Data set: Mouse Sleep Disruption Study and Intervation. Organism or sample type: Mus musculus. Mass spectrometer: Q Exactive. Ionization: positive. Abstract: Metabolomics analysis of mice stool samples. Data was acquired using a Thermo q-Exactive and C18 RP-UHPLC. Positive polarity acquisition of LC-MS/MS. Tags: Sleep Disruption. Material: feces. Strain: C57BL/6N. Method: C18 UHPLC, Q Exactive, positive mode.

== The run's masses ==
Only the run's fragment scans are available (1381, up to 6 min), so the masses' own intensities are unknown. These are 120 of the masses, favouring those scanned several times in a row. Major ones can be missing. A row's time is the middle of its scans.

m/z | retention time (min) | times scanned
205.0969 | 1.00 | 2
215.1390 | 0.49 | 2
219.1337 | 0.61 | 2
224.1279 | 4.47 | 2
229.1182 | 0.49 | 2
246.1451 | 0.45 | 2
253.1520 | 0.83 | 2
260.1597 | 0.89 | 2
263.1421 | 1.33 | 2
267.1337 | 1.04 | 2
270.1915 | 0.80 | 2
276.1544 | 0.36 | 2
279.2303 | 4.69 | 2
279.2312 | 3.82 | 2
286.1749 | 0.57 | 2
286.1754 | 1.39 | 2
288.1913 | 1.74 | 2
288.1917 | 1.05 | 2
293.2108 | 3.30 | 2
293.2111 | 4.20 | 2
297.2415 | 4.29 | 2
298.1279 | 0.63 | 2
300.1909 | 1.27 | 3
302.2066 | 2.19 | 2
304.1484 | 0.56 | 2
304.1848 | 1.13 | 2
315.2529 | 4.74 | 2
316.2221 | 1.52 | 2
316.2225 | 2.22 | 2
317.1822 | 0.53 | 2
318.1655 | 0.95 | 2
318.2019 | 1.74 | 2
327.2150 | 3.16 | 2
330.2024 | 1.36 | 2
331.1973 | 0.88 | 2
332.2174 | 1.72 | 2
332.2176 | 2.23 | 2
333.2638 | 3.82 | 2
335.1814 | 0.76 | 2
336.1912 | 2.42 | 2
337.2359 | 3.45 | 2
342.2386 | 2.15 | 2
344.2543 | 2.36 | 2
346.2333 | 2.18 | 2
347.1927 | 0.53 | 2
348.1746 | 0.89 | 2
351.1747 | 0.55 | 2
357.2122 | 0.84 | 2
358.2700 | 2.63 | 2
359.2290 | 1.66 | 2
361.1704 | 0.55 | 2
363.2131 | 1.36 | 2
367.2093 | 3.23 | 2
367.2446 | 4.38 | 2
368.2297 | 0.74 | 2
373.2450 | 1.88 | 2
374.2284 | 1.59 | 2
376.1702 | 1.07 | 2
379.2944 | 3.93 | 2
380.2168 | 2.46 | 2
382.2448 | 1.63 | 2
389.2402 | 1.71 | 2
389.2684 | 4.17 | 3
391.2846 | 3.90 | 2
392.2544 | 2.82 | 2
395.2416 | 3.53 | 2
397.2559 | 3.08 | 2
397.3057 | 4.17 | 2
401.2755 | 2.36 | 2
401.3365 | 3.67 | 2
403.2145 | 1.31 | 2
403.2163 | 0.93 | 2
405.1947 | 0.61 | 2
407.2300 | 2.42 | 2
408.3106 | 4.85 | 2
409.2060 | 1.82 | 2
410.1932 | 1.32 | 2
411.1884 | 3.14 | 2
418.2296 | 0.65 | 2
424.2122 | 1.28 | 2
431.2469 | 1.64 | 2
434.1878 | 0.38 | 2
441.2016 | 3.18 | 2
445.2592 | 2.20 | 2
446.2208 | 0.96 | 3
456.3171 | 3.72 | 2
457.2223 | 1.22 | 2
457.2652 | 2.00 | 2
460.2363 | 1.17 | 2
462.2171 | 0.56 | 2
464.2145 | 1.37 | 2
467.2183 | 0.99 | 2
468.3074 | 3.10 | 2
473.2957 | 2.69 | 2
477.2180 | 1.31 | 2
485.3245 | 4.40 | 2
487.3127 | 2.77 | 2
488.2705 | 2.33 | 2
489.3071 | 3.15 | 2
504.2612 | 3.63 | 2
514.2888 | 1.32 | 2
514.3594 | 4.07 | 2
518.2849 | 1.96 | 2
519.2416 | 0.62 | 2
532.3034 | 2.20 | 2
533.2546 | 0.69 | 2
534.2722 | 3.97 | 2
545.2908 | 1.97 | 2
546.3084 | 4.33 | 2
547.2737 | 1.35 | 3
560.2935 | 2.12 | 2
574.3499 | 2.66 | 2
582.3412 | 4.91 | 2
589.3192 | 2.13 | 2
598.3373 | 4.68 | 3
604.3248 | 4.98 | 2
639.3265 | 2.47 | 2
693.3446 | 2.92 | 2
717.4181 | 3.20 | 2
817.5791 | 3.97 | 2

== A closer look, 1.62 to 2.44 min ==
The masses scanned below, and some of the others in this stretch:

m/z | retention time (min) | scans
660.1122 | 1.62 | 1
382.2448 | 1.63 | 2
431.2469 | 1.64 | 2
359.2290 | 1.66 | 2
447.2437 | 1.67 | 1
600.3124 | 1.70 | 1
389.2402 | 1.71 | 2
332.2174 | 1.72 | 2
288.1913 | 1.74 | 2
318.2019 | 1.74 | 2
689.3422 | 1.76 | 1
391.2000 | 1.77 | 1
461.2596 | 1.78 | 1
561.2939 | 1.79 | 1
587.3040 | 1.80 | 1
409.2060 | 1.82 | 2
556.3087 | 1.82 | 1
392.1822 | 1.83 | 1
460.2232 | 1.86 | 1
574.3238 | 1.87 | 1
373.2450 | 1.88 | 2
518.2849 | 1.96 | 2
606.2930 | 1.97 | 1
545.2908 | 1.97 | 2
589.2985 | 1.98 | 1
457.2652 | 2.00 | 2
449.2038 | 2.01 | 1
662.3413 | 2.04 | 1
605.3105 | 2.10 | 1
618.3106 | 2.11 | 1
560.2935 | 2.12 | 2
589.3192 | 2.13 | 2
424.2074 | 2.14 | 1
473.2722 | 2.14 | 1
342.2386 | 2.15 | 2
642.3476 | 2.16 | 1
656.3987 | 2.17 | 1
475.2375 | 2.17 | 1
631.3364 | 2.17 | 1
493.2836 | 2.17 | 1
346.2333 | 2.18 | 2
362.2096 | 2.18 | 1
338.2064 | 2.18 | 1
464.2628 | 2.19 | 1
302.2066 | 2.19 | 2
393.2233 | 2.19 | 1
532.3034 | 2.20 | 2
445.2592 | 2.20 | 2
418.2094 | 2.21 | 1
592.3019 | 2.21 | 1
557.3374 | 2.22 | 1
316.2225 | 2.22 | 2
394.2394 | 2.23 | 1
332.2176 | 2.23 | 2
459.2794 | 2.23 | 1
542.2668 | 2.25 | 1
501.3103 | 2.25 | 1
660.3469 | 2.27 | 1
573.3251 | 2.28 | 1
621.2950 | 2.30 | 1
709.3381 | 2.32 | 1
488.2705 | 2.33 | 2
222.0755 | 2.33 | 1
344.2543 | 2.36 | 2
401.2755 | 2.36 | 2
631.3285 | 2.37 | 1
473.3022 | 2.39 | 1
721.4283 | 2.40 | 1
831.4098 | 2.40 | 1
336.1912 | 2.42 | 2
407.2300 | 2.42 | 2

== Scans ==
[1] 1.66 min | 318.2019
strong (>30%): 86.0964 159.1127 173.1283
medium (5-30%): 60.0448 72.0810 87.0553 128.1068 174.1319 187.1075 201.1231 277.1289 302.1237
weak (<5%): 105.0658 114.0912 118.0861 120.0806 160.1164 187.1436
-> Ion C14H28N3O5+, likely [M+H]+ of C14H27N3O5; structure open. Estimated probability 0.97.
Peak formulas, by exact mass:
- 201.1231: C9H17N2O3+
- 187.1075: C8H15N2O3+
- 173.1283: C8H17N2O2+
- 159.1127: C7H15N2O2+
- 128.1068: C7H14NO+
- 87.0553: C3H7N2O+
- 86.0964: C5H12N+
- 72.0810: C4H10N+
- 60.0448: C2H6NO+
Candidates for C14H27N3O5 [M+H]+, with the chance of each:
- Ser-Val-Ile, CCC(C)C(NC(=O)C(NC(=O)C(N)CO)C(C)C)C(=O)O (0.20)
- Ser-Val-Leu, CC(C)CC(NC(=O)C(NC(=O)C(N)CO)C(C)C)C(=O)O (0.15)
- Ser-Leu-Val, CC(C)CC(NC(=O)C(N)CO)C(=O)NC(C(=O)O)C(C)C (0.07)
- something else (0.58)

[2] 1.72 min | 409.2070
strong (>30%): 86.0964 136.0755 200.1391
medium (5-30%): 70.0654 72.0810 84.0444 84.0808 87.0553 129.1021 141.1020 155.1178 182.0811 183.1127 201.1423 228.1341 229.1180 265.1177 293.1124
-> Tentatively Asn-Ile-Tyr, CCC(C)C(NC(=O)C(N)CC(N)=O)C(=O)NC(Cc1ccc(O)cc1)C(=O)O or a related isomer (C19H28N4O6, [M+H]+). Estimated probability 0.52. Class: Polypeptides.
Peak formulas, by exact mass:
- 293.1124: C14H17N2O5+
- 265.1177: C13H17N2O4+
- 229.1180: C10H17N2O4+
- 228.1341: C10H18N3O3+
- 200.1391: C9H18N3O2+
- 183.1127: C9H15N2O2+
- 182.0811: C9H12NO3+
- 155.1178: C8H15N2O+
- 141.1020: C7H13N2O+
- 87.0553: C3H7N2O+
- 86.0964: C5H12N+
- 84.0808: C5H10N+
- 84.0444: C4H6NO+
- 72.0810: C4H10N+
- 70.0654: C4H8N+
Candidates for C19H28N4O6 [M+H]+, with the chance of each:
- Asn-Ile-Tyr, CCC(C)C(NC(=O)C(N)CC(N)=O)C(=O)NC(Cc1ccc(O)cc1)C(=O)O (0.18)
- Asn-Leu-Tyr, CC(C)CC(NC(=O)C(N)CC(N)=O)C(=O)NC(Cc1ccc(O)cc1)C(=O)O (0.04)
- Ile-Asn-Tyr, CCC(C)C(N)C(=O)NC(CC(N)=O)C(=O)NC(Cc1ccc(O)cc1)C(=O)O (0.04)
- something else (0.74)

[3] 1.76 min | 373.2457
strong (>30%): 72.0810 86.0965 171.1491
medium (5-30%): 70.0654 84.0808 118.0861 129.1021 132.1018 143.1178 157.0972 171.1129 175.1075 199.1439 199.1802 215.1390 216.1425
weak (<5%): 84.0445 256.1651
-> Ion C17H33N4O5+, likely [M+H]+ of C17H32N4O5; structure open. Estimated probability 0.87.
Peak formulas, by exact mass:
- 256.1651: C12H22N3O3+
- 215.1390: C10H19N2O3+
- 199.1802: C11H23N2O+
- 199.1439: C10H19N2O2+
- 175.1075: C7H15N2O3+
- 171.1491: C9H19N2O+
- 171.1129: C8H15N2O2+
- 157.0972: C7H13N2O2+
- 143.1178: C7H15N2O+
- 132.1018: C6H14NO2+
- 118.0861: C5H12NO2+
- 86.0965: C5H12N+
- 84.0808: C5H10N+
- 84.0445: C4H6NO+
- 72.0810: C4H10N+
- 70.0654: C4H8N+

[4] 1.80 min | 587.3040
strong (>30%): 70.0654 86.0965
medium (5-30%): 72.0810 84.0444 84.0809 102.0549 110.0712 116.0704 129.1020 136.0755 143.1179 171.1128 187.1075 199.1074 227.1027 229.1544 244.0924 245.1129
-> Fragments with one fitting formula: 116.0704 C5H10NO2+, 102.0549 C4H8NO2+, 86.0965 C5H12N+, 84.0809 C5H10N+, 84.0444 C4H6NO+, 72.0810 C4H10N+, 70.0654 C4H8N+. Formula: undetermined. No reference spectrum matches.

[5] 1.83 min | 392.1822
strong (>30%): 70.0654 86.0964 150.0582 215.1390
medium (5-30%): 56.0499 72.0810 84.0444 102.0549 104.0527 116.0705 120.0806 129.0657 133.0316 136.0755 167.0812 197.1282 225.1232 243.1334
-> Tentatively Glu-Leu-Met, CSCCC(NC(=O)C(CC(C)C)NC(=O)C(N)CCC(=O)O)C(=O)O or a related isomer (C16H29N3O6S, [M+H]+). Estimated probability 0.52. Class: Polypeptides.
Peak formulas, by exact mass:
- 243.1334: C11H19N2O4+
- 225.1232: C11H17N2O3+
- 215.1390: C10H19N2O3+
- 197.1282: C10H17N2O2+
- 167.0812: C8H11N2O2+
- 150.0582: C5H12NO2S+
- 133.0316: C5H9O2S+
- 129.0657: C5H9N2O2+
- 116.0705: C5H10NO2+
- 104.0527: C4H10NS+
- 102.0549: C4H8NO2+
- 86.0964: C5H12N+
- 84.0444: C4H6NO+
- 72.0810: C4H10N+
- 70.0654: C4H8N+
- 56.0499: C3H6N+
Candidates for C16H29N3O6S [M+H]+, with the chance of each:
- Glu-Leu-Met, CSCCC(NC(=O)C(CC(C)C)NC(=O)C(N)CCC(=O)O)C(=O)O (0.41)
- something else (0.59)

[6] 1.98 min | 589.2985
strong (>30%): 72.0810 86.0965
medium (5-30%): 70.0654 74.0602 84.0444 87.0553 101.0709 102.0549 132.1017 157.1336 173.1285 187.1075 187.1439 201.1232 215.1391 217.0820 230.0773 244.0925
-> Fragments with one fitting formula: 157.1336 C8H17N2O+, 102.0549 C4H8NO2+, 101.0709 C4H9N2O+, 87.0553 C3H7N2O+, 86.0965 C5H12N+, 84.0444 C4H6NO+, 74.0602 C3H8NO+, 72.0810 C4H10N+, 70.0654 C4H8N+. Formula: undetermined. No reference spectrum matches.

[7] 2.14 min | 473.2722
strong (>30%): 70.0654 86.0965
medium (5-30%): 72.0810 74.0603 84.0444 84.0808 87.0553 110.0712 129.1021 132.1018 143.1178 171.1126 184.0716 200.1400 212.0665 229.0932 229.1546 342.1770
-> Ion C20H37N6O7+, likely [M+H]+ of C20H36N6O7; structure open. Estimated probability 0.85.
Peak formulas, by exact mass:
- 342.1770: C14H24N5O5+
- 229.1546: C11H21N2O3+
- 229.0932: C8H13N4O4+
- 212.0665: C8H10N3O4+
- 200.1400: C9H18N3O2+
- 184.0716: C7H10N3O3+
- 171.1126: C8H15N2O2+
- 143.1178: C7H15N2O+
- 132.1018: C6H14NO2+
- 110.0712: C5H8N3+
- 87.0553: C3H7N2O+
- 86.0965: C5H12N+
- 84.0808: C5H10N+
- 84.0444: C4H6NO+
- 74.0603: C3H8NO+
- 72.0810: C4H10N+
- 70.0654: C4H8N+

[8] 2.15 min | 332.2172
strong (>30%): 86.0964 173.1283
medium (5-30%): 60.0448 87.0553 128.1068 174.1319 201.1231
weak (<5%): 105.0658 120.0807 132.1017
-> Ion C15H30N3O5+, likely [M+H]+ of C15H29N3O5; structure open. Estimated probability 1.00.
Peak formulas, by exact mass:
- 201.1231: C9H17N2O3+
- 173.1283: C8H17N2O2+
- 128.1068: C7H14NO+
- 87.0553: C3H7N2O+
- 86.0964: C5H12N+
- 60.0448: C2H6NO+
Candidates for C15H29N3O5 [M+H]+, with the chance of each:
- Ser-Ile-Ile, CCC(C)C(NC(=O)C(NC(=O)C(N)CO)C(C)CC)C(=O)O (0.16)
- Ser-Ile-Leu, CCC(C)C(NC(=O)C(N)CO)C(=O)NC(CC(C)C)C(=O)O (0.10)
- Ser-Leu-Leu, CC(C)CC(NC(=O)C(CC(C)C)NC(=O)C(N)CO)C(=O)O (0.04)
- Ser-Leu-Ile, CCC(C)C(NC(=O)C(CC(C)C)NC(=O)C(N)CO)C(=O)O (0.04)
- something else (0.66)

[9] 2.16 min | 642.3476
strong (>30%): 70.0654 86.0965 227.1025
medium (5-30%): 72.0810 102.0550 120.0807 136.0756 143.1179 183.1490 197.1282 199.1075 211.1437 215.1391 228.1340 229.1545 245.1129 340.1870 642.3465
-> Fragments with one fitting formula: 102.0550 C4H8NO2+, 86.0965 C5H12N+, 72.0810 C4H10N+, 70.0654 C4H8N+. Formula: undetermined. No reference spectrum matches.

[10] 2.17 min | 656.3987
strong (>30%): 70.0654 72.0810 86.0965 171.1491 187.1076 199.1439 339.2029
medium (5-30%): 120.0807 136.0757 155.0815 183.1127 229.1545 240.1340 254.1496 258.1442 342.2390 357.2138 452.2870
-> Fragments with one fitting formula: 86.0965 C5H12N+, 72.0810 C4H10N+, 70.0654 C4H8N+. Formula: undetermined. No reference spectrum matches.

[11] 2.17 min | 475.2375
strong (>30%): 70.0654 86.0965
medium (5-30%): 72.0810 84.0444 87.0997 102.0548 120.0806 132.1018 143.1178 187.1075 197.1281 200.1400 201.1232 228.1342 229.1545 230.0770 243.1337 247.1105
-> Ion C20H35N4O9+, likely [M+H]+ of C20H34N4O9; structure open. Estimated probability 0.89.
Peak formulas, by exact mass:
- 243.1337: C11H19N2O4+
- 230.0770: C8H12N3O5+
- 229.1545: C11H21N2O3+
- 228.1342: C10H18N3O3+
- 201.1232: C9H17N2O3+
- 200.1400: C9H18N3O2+
- 197.1281: C10H17N2O2+
- 187.1075: C8H15N2O3+
- 143.1178: C7H15N2O+
- 132.1018: C6H14NO2+
- 102.0548: C4H8NO2+
- 86.0965: C5H12N+
- 84.0444: C4H6NO+
- 72.0810: C4H10N+
- 70.0654: C4H8N+

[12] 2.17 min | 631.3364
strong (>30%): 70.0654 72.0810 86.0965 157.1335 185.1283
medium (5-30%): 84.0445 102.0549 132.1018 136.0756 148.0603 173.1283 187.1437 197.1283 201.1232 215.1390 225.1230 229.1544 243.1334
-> Best ion formula, uncertain: C26H47N8O10+. A better scan would help confirm this. Estimated probability 0.63.
Peak formulas, by exact mass:
- 243.1334: C11H19N2O4+
- 229.1544: C11H21N2O3+
- 225.1230: C11H17N2O3+
- 215.1390: C10H19N2O3+
- 201.1232: C9H17N2O3+
- 197.1283: C10H17N2O2+
- 187.1437: C9H19N2O2+
- 185.1283: C9H17N2O2+
- 173.1283: C8H17N2O2+
- 157.1335: C8H17N2O+
- 148.0603: C5H10NO4+
- 132.1018: C6H14NO2+
- 102.0549: C4H8NO2+
- 86.0965: C5H12N+
- 84.0445: C4H6NO+
- 72.0810: C4H10N+
- 70.0654: C4H8N+

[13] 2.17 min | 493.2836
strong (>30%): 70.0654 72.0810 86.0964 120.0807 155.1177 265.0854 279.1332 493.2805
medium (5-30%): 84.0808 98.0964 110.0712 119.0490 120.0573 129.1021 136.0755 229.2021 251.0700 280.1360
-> Best ion formula, uncertain: C28H37N4O4+. Estimated probability 0.50.
Peak formulas, by exact mass:
- 493.2805: precursor
- 279.1332: C14H19N2O4+
- 265.0854: C17H13O3+
- 251.0700: C16H11O3+
- 229.2021: C11H25N4O+
- 155.1177: C8H15N2O+
- 120.0573: C8H8O+•
- 119.0490: C8H7O+
- 110.0712: C5H8N3+
- 98.0964: C6H12N+
- 86.0964: C5H12N+
- 84.0808: C5H10N+
- 72.0810: C4H10N+
- 70.0654: C4H8N+
Candidates for C28H36N4O4 [M+H]+, with the chance of each:
- O=C1C2c3cc(ccc3OC2c2ccc(O)cc2)C2CC(O)=NCCCN1CCCCNCCCN2 (0.21)
- something else (0.79)

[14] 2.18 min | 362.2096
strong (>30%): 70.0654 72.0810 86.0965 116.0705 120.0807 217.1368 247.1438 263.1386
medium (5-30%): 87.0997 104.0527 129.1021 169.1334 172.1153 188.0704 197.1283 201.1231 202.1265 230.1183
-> Ion C19H28N3O4+, likely [M+H]+ of C19H27N3O4; structure open. Estimated probability 0.77.
Peak formulas, by exact mass:
- 263.1386: C14H19N2O3+
- 247.1438: C14H19N2O2+
- 230.1183: C14H16NO2+
- 201.1231: C9H17N2O3+
- 197.1283: C10H17N2O2+
- 188.0704: C11H10NO2+
- 169.1334: C9H17N2O+
- 116.0705: C5H10NO2+
- 86.0965: C5H12N+
- 72.0810: C4H10N+
- 70.0654: C4H8N+
Candidates for C19H27N3O4 [M+H]+, with the chance of each:
- Pro-Phe-Val, CC(C)C(NC(=O)C(Cc1ccccc1)NC(=O)C1CCCN1)C(=O)O (0.09)
- Phe-Pro-Val, CC(C)C(NC(=O)C1CCCN1C(=O)C(N)Cc1ccccc1)C(=O)O (0.03)
- something else (0.88)

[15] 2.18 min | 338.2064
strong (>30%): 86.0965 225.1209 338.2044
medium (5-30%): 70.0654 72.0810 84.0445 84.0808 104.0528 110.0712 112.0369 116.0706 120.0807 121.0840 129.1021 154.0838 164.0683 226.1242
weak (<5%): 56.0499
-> Ion C15H29N3NaO4+, likely [M+Na]+ of C15H29N3O4; structure open. A better scan would help confirm this. Estimated probability 0.76.
Peak formulas, by exact mass:
- 338.2044: precursor
- 225.1209: C9H18N2NaO3+
- 164.0683: C7H11NNaO2+
- 154.0838: C6H13NNaO2+
- 116.0706: C5H10NO2+
- 112.0369: C3H7NNaO2+
- 110.0712: C5H8N3+
- 86.0965: C5H12N+
- 84.0808: C5H10N+
- 84.0445: C4H6NO+
- 72.0810: C4H10N+
- 70.0654: C4H8N+
- 56.0499: C3H6N+

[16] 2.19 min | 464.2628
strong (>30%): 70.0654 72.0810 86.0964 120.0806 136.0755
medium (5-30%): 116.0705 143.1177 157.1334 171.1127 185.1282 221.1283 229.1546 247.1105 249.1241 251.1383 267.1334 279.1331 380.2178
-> Fragments with one fitting formula: 116.0705 C5H10NO2+, 86.0964 C5H12N+, 72.0810 C4H10N+, 70.0654 C4H8N+. Formula: undetermined. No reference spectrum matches.

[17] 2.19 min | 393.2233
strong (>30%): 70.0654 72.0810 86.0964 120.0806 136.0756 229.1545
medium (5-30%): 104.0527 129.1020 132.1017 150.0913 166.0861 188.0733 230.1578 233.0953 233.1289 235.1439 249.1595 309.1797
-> Best ion formula, uncertain: C17H33N2O8+. A better scan would help confirm this. Estimated probability 0.72.
Peak formulas, by exact mass:
- 309.1797: C16H25N2O4+
- 249.1595: C14H21N2O2+
- 229.1545: C11H21N2O3+
- 166.0861: C9H12NO2+
- 150.0913: C9H12NO+
- 132.1017: C6H14NO2+
- 86.0964: C5H12N+
- 72.0810: C4H10N+
- 70.0654: C4H8N+

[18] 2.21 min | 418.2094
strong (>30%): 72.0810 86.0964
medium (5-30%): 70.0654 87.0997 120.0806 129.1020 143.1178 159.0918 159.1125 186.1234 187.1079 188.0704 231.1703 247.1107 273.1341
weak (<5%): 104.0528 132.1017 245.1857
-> [M+H]+ of C20H27N5O5; probably CC(C)C(NC(=O)C(Cc1c[nH]c2ccccc12)NC(=O)C(N)CC(N)=O)C(=O)O or a near isomer. Estimated probability 0.71.
Peak formulas, by exact mass:
- 273.1341: C14H17N4O2+
- 231.1703: C11H23N2O3+
- 188.0704: C11H10NO2+
- 187.1079: C8H15N2O3+
- 186.1234: C8H16N3O2+
- 159.1125: C7H15N2O2+
- 159.0918: C10H11N2+
- 143.1178: C7H15N2O+
- 132.1017: C6H14NO2+
- 86.0964: C5H12N+
- 72.0810: C4H10N+
- 70.0654: C4H8N+

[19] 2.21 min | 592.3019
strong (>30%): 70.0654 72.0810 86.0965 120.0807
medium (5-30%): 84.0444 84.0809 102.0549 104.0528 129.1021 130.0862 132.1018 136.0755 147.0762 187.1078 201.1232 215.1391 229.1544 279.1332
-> Fragments with one fitting formula: 147.0762 C5H11N2O3+, 102.0549 C4H8NO2+, 86.0965 C5H12N+, 84.0809 C5H10N+, 84.0444 C4H6NO+, 72.0810 C4H10N+, 70.0654 C4H8N+. Formula: undetermined. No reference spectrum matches.

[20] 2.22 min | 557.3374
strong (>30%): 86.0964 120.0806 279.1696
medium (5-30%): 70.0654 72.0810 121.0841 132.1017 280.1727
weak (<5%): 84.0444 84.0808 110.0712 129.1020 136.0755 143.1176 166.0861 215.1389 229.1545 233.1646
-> Fragments with one fitting formula: 86.0964 C5H12N+, 72.0810 C4H10N+, 70.0654 C4H8N+. Formula: undetermined. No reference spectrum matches.

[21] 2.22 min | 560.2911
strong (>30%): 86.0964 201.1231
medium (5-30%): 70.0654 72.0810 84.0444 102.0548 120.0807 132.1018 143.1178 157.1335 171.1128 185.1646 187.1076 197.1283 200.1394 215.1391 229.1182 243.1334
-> Best ion formula, uncertain: C24H42N5O10+. A better scan would help confirm this. Estimated probability 0.68.
Peak formulas, by exact mass:
- 243.1334: C11H19N2O4+
- 229.1182: C10H17N2O4+
- 215.1391: C10H19N2O3+
- 201.1231: C9H17N2O3+
- 200.1394: C9H18N3O2+
- 197.1283: C10H17N2O2+
- 187.1076: C8H15N2O3+
- 185.1646: C10H21N2O+
- 171.1128: C8H15N2O2+
- 157.1335: C8H17N2O+
- 143.1178: C7H15N2O+
- 132.1018: C6H14NO2+
- 102.0548: C4H8NO2+
- 86.0964: C5H12N+
- 84.0444: C4H6NO+
- 72.0810: C4H10N+
- 70.0654: C4H8N+

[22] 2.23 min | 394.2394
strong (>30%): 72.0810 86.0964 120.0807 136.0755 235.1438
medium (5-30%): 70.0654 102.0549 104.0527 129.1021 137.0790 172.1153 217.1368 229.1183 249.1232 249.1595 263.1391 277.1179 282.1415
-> Fragments with one fitting formula: 102.0549 C4H8NO2+, 86.0964 C5H12N+, 72.0810 C4H10N+, 70.0654 C4H8N+. Formula: undetermined. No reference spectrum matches.

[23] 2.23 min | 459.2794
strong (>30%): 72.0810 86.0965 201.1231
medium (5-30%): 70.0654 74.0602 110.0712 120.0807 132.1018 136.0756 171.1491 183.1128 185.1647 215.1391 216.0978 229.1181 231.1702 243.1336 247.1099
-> Best ion formula, uncertain: C21H39N4O7+. Estimated probability 0.70.
Peak formulas, by exact mass:
- 247.1099: C16H13N3+•
- 243.1336: C11H19N2O4+
- 231.1702: C11H23N2O3+
- 229.1181: C10H17N2O4+
- 216.0978: C8H14N3O4+
- 215.1391: C10H19N2O3+
- 201.1231: C9H17N2O3+
- 185.1647: C10H21N2O+
- 183.1128: C9H15N2O2+
- 171.1491: C9H19N2O+
- 132.1018: C6H14NO2+
- 110.0712: C5H8N3+
- 86.0965: C5H12N+
- 74.0602: C3H8NO+
- 72.0810: C4H10N+
- 70.0654: C4H8N+

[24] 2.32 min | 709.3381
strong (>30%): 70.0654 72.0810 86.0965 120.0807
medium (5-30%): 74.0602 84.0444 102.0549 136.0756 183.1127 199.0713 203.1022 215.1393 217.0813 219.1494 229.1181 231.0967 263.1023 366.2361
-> Fragments with one fitting formula: 102.0549 C4H8NO2+, 86.0965 C5H12N+, 84.0444 C4H6NO+, 74.0602 C3H8NO+, 72.0810 C4H10N+, 70.0654 C4H8N+. Ranked ion formulas (unconfirmed): C31H53N2O16+ 0.19. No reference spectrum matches.

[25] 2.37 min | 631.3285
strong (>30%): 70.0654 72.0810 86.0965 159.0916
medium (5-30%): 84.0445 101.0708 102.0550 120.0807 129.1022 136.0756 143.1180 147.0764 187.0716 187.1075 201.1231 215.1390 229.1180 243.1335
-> Fragments with one fitting formula: 159.0916 C10H11N2+, 147.0764 C5H11N2O3+, 143.1180 C7H15N2O+, 102.0550 C4H8NO2+, 101.0708 C4H9N2O+, 86.0965 C5H12N+, 84.0445 C4H6NO+, 72.0810 C4H10N+, 70.0654 C4H8N+. Formula: undetermined. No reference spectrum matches.

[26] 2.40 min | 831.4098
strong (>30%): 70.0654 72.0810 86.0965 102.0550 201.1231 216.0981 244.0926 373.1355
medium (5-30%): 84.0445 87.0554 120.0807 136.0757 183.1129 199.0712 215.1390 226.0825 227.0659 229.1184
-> Fragments with one fitting formula: 102.0550 C4H8NO2+, 87.0554 C3H7N2O+, 86.0965 C5H12N+, 84.0445 C4H6NO+, 72.0810 C4H10N+, 70.0654 C4H8N+. Formula: undetermined. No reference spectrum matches.

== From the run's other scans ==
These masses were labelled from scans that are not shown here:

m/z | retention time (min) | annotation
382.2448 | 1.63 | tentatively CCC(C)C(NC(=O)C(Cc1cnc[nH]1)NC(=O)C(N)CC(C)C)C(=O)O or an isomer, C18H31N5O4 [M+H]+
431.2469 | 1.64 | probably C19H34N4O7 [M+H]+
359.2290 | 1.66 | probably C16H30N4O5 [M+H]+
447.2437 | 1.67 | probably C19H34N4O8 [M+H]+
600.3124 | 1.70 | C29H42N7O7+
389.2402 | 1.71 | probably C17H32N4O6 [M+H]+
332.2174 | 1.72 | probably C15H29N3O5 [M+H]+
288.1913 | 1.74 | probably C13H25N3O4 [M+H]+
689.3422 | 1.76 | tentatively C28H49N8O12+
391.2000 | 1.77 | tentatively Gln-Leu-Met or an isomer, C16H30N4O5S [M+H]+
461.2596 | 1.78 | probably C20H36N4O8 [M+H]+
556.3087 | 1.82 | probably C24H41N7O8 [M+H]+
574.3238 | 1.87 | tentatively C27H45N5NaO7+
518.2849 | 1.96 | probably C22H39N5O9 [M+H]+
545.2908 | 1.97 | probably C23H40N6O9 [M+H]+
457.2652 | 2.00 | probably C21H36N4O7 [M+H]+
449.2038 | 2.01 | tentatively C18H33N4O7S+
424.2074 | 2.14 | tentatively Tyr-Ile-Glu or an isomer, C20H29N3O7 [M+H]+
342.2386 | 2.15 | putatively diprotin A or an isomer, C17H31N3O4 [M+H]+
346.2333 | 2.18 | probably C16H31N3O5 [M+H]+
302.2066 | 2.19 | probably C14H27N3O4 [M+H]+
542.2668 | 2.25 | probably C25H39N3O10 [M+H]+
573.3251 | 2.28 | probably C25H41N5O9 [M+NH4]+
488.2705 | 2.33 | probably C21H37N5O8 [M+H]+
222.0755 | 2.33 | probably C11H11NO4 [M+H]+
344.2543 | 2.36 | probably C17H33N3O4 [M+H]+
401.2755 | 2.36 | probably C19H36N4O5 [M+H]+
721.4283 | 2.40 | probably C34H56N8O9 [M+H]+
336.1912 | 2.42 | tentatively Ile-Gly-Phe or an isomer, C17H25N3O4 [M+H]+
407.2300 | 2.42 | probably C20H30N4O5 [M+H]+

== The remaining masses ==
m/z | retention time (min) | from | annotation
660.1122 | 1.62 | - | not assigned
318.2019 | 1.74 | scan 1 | probably C14H27N3O5 [M+H]+
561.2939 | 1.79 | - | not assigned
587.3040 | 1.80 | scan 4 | not assigned
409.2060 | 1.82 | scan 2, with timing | tentatively Asn-Ile-Tyr or an isomer, C19H28N4O6 [M+H]+, though it may just be [M+NH4]+ of the molecule that gives 392.1822 (tentatively Glu-Leu-Met or an isomer)
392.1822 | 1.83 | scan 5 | tentatively Glu-Leu-Met or an isomer, C16H29N3O6S [M+H]+
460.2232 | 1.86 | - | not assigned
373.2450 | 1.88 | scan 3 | probably C17H32N4O5 [M+H]+
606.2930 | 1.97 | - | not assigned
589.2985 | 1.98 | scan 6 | not assigned
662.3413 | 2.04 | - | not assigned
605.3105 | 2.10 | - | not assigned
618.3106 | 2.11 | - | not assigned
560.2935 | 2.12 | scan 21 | tentatively C24H42N5O10+
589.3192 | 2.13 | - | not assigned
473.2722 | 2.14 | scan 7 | probably C20H36N6O7 [M+H]+
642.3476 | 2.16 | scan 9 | not assigned
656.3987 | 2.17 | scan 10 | not assigned
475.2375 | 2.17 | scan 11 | probably C20H34N4O9 [M+H]+
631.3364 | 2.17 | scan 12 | tentatively C26H47N8O10+
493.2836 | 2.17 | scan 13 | tentatively C28H37N4O4+
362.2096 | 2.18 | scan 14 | probably C19H27N3O4 [M+H]+
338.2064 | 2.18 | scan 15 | probably C15H29N3O4 [M+Na]+
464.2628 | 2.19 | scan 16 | not assigned
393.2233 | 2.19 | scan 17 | tentatively C17H33N2O8+
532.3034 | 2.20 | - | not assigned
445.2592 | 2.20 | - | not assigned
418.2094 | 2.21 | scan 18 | likely CC(C)C(NC(=O)C(Cc1c[nH]c2ccccc12)NC(=O)C(N)CC(N)=O)C(=O)O or an isomer, C20H27N5O5 [M+H]+
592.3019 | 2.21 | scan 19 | not assigned
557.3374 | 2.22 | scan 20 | not assigned
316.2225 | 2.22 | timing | probably [M+H]+ of the molecule that gives 338.2064 (C15H29N3O4)
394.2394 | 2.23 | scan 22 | not assigned
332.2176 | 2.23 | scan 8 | probably C15H29N3O5 [M+H]+
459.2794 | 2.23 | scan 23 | tentatively C21H39N4O7+
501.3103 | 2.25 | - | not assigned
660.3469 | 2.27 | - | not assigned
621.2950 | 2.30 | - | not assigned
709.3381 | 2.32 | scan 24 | not assigned
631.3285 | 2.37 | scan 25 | not assigned
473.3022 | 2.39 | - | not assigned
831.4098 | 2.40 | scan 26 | not assigned

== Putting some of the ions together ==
- At 2.18 min, 2 masses probably come from one molecule, C15H29N3O4: 338.2064 [M+Na]+ and 316.2225 [M+H]+.